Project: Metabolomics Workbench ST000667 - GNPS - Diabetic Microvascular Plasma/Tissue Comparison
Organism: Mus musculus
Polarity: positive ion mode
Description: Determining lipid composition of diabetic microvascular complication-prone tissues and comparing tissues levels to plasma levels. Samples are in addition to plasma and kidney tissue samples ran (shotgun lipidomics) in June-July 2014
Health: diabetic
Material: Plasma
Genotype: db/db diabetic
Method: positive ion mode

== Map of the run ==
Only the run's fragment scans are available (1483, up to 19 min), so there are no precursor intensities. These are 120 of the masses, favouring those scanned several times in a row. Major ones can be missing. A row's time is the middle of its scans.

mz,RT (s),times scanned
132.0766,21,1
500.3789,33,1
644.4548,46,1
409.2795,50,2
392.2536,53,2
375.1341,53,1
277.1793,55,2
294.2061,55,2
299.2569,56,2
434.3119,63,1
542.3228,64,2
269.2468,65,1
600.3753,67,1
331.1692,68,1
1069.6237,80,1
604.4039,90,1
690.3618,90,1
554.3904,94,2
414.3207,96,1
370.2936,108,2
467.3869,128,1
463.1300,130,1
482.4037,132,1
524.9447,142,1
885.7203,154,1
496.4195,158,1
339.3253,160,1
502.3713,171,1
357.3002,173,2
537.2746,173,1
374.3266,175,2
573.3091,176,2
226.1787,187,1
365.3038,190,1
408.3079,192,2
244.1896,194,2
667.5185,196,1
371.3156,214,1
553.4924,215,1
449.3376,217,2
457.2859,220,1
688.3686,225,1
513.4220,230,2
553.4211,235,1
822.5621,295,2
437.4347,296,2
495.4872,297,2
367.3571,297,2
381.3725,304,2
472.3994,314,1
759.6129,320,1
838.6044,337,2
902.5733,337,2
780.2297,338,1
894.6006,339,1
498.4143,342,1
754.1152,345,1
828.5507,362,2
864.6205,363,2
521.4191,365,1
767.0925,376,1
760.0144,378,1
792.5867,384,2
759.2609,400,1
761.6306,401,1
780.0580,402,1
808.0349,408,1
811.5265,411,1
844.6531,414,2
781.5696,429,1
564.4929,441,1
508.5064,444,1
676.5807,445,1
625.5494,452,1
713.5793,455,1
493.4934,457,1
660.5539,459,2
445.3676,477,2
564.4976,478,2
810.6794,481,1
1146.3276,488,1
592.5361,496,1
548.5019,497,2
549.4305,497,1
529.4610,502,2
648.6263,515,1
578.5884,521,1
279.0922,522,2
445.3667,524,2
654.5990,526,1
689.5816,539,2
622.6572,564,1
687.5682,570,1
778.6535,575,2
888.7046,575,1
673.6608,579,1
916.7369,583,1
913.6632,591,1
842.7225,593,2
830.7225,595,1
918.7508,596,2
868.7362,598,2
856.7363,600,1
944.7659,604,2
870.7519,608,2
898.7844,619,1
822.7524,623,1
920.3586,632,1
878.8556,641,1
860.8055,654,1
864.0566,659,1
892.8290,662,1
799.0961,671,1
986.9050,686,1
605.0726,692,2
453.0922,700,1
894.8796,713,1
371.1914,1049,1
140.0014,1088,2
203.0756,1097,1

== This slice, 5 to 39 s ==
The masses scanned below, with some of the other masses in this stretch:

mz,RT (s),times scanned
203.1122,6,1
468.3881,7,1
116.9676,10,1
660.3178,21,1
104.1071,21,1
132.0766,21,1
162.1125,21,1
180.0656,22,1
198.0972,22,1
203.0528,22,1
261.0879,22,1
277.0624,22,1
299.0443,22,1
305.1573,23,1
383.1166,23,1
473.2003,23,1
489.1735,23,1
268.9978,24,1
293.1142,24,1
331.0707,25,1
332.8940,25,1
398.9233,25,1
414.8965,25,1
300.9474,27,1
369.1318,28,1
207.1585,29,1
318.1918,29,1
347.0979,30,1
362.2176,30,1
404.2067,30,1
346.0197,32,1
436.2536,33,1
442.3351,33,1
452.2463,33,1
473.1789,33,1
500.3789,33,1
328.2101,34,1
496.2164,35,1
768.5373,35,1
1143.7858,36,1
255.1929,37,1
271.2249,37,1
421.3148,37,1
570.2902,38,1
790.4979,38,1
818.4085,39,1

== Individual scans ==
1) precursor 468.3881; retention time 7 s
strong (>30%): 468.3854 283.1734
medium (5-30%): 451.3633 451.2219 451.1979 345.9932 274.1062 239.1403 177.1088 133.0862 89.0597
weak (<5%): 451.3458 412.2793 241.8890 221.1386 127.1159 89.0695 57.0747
Neutral losses: NH3 to 451.3633. Small ions: 89.0597 C4H9O2+. Often a marker: 89.0597 (polyethylene glycol unit); isomers are possible.

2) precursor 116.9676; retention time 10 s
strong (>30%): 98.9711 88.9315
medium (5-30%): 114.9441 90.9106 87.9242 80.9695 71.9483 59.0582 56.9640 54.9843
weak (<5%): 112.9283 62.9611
Likely inorganic or metal-containing ion.

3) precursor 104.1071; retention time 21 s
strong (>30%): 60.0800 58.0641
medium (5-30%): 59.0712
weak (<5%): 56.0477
Small ions: 60.0800 C3H10N+, 58.0641 C3H8N+. Formula candidates: C5H14NO+, score 0.35.

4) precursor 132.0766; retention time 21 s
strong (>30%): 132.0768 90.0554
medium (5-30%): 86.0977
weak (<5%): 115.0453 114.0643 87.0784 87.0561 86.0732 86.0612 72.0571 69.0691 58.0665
Likely Creatine, CN(CC(=O)O)C(=N)N (C4H9N3O2, [M+H]+). Class: Carboxylic acids and derivatives.
Peaks: 90.0554 C3H8NO2+ (CH2N2 lost) | 132.0768 C4H10N3O2+ (precursor)
Possible structures for C4H9N3O2 [M+H]+ (probability): 87% Creatine, CN(CC(=O)O)C(=N)N | 13% something else

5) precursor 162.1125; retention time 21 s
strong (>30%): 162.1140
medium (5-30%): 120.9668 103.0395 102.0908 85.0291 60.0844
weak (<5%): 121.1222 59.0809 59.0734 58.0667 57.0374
Ion formula C7H16NO3+; adduct and structure open. Class: Organonitrogen compounds.
Peaks: 85.0291 C4H5O2+ | 102.0908 C5H12NO+ (C2H4O2 lost) | 103.0395 C4H7O3+ (C3H9N lost) | 162.1140 C7H16NO3+ (precursor)

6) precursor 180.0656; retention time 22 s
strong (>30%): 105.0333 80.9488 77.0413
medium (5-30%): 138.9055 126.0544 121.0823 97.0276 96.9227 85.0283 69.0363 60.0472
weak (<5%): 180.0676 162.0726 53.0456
Tentative composition C9H10NO3+. This spectrum alone may not be enough to confirm it.

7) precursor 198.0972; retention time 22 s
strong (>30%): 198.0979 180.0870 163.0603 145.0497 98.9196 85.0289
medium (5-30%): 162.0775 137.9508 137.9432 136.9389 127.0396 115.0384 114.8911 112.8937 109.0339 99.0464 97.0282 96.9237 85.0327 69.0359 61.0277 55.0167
Tentative composition C6H16NO6+.
Peaks: 61.0277 C2H5O2+ | 85.0289 C4H5O2+ | 97.0282 C5H5O2+ | 115.0384 C5H7O3+ | 127.0396 C6H7O3+ | 145.0497 C6H9O4+ (2 H2O + NH3 lost) | 163.0603 C6H11O5+ (H2O + NH3 lost) | 180.0870 C6H14NO5+ (H2O lost) | 198.0979 C6H16NO6+ (precursor)

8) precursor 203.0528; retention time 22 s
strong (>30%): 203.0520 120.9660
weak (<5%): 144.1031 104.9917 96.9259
Tentative composition C6H12NaO6+. Another ion of the same compound would help confirm this.

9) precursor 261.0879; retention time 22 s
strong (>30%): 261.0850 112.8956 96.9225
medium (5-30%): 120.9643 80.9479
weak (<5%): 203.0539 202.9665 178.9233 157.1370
Likely inorganic or metal-containing ion.

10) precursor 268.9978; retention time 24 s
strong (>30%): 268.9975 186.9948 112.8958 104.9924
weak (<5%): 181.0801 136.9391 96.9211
Probably not a sample metabolite as such: salt cluster ion, C6H9O6Na4+.

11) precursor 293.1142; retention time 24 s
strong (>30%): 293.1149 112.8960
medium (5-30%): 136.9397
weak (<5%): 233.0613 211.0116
Likely inorganic or metal-containing ion.

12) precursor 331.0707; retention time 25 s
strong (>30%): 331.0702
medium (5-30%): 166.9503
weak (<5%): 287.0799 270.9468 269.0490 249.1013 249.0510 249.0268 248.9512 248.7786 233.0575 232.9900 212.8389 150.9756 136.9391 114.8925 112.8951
Likely inorganic or metal-containing ion.

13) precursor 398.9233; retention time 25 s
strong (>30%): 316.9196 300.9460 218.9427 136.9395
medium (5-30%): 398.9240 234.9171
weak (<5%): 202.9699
Likely inorganic or metal-containing ion.

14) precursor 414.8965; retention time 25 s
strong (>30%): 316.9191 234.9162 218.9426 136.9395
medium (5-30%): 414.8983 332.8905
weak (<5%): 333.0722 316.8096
Likely inorganic or metal-containing ion.

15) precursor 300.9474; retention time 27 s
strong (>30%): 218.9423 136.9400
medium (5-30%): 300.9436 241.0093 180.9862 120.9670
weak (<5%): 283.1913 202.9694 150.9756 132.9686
Likely inorganic or metal-containing ion.

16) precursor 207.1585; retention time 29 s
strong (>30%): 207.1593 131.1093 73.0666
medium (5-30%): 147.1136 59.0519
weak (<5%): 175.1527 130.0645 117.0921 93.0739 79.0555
Tentative composition C10H23O4+. A better scan would help confirm this. Much of the strong signal is not assigned to this ion.

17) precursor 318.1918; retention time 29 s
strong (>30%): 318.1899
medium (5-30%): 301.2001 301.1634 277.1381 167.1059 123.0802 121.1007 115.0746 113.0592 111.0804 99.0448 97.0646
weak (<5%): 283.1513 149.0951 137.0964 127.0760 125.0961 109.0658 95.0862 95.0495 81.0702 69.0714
Small ions: 137.0964 C9H13O+, 127.0760 C7H11O2+, 121.1007 C9H13+, 109.0658 C7H9O+, 99.0448 C5H7O2+, 95.0862 C7H11+, 95.0495 C6H7O+, 81.0702 C6H9+. Formula candidates: C15H28NO6+, score 0.49.

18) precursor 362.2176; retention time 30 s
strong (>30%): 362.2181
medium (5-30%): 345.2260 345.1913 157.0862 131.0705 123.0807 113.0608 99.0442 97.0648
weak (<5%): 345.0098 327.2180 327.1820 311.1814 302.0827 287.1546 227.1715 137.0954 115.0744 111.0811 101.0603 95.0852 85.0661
Tentative composition C17H32NO7+. This spectrum alone may not be enough to confirm it.
Peaks: 95.0852 C7H11+ | 97.0648 C6H9O+ | 99.0442 C5H7O2+ | 101.0603 C5H9O2+ | 111.0811 C7H11O+ | 115.0744 C6H11O2+ | 123.0807 C8H11O+ | 131.0705 C6H11O3+ | 137.0954 C9H13O+ | 157.0862 C8H13O3+ | 327.1820 C17H27O6+ (H2O + NH3 lost) | 345.1913 C17H29O7+ (NH3 lost) | 362.2181 C17H32NO7+ (precursor)

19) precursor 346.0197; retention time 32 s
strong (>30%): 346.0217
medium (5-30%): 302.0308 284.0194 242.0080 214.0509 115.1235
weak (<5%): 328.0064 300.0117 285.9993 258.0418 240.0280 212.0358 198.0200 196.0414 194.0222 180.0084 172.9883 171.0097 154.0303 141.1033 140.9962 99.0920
Likely metal adduct ion.

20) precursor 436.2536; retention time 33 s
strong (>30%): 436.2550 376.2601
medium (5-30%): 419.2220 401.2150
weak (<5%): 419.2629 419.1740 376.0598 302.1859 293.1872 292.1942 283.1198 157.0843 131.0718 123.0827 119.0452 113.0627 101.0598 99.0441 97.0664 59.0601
Tentative composition C20H38NO9+. This spectrum alone may not be enough to confirm it. Much of the strong signal is not assigned to this ion.

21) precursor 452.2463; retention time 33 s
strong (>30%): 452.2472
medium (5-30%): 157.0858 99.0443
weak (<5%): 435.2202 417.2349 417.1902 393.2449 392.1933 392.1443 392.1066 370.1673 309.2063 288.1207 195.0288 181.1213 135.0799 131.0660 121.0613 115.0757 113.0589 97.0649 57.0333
Neutral losses: NH3 to 435.2202. Small ions: 115.0757 C6H11O2+, 57.0333 C3H5O+.

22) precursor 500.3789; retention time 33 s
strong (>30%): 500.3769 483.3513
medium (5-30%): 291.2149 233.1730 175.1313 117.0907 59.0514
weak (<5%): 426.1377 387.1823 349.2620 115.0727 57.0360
[M+NH4]+ of C24H50O9; best candidate, uncertain: PPG (8), CC(O)COC(C)COC(C)COC(C)COC(C)COC(C)COC(C)COC(C)CO. Class: Organooxygen compounds. A better scan would help confirm this.
Peaks: 117.0907 C6H13O2+ | 483.3513 C24H51O9+ (NH3 lost) | 500.3769 C24H54NO9+ (precursor)
Possible structures for C24H50O9 [M+NH4]+ (probability): 65% PPG (8), CC(O)COC(C)COC(C)COC(C)COC(C)COC(C)COC(C)COC(C)CO | 6% CC(O)COC(C)COC(C)COC(C)COCC(C)OCC(C)OCC(C)OCC(C)O | 4% OCCCOCCCOCCCOCCCOCCCOCCCOCCCOCCCO | 25% something else

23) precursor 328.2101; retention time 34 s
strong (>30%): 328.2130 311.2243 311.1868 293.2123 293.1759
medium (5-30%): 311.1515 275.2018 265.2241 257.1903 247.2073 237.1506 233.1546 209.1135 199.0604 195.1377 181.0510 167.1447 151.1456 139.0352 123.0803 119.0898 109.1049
Tentative composition C17H30NO5+.

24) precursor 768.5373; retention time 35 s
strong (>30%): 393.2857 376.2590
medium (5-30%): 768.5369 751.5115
Tentative composition C42H70N7O6+. Another ion of the same compound would help confirm this.
Peaks: 376.2590 C21H34N3O3+ | 393.2857 C21H37N4O3+ | 751.5115 C42H67N6O6+ (NH3 lost) | 768.5369 C42H70N7O6+ (precursor)

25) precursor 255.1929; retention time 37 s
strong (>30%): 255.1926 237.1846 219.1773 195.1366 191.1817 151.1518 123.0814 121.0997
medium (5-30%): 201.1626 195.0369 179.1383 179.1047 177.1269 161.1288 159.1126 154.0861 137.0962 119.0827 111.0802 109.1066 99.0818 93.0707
Neutral losses: 3 H2O to 201.1626.

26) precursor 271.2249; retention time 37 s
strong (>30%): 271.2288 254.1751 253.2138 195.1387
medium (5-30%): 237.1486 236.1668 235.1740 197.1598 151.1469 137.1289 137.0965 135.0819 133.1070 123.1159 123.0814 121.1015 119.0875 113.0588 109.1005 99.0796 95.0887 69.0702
Tentative composition C16H31O3+. A better scan would help confirm this.

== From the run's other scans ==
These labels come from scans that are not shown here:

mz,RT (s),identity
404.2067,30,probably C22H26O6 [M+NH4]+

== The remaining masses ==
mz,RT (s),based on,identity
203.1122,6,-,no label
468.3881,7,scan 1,no label
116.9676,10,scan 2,probably an inorganic or metal-containing ion
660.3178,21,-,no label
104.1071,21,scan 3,no label
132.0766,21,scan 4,"likely Creatine, C4H9N3O2 [M+H]+"
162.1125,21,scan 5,C7H16NO3+
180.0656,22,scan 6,tentatively C9H10NO3+
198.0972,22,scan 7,tentatively C6H16NO6+
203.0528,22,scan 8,tentatively C6H12NaO6+
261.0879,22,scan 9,probably an inorganic or metal-containing ion
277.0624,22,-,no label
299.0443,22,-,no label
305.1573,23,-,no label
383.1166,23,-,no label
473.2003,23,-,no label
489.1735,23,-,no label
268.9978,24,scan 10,probably a salt cluster ion
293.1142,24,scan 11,probably an inorganic or metal-containing ion
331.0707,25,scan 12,probably an inorganic or metal-containing ion
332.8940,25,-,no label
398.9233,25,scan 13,probably an inorganic or metal-containing ion
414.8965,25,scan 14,probably an inorganic or metal-containing ion
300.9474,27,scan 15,probably an inorganic or metal-containing ion
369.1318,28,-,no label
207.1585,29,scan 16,tentatively C10H23O4+ (the spectrum may be mixed)
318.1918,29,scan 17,no label
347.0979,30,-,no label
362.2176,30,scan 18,tentatively C17H32NO7+
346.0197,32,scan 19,probably a metal adduct ion
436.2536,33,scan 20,tentatively C20H38NO9+ (the spectrum may be mixed)
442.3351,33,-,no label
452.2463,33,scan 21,no label
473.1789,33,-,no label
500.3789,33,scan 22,"tentatively PPG (8), C24H50O9 [M+NH4]+, usually a lab contaminant"
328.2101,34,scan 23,tentatively C17H30NO5+
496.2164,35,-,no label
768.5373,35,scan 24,tentatively C42H70N7O6+
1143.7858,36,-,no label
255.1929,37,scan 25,no label
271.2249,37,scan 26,tentatively C16H31O3+
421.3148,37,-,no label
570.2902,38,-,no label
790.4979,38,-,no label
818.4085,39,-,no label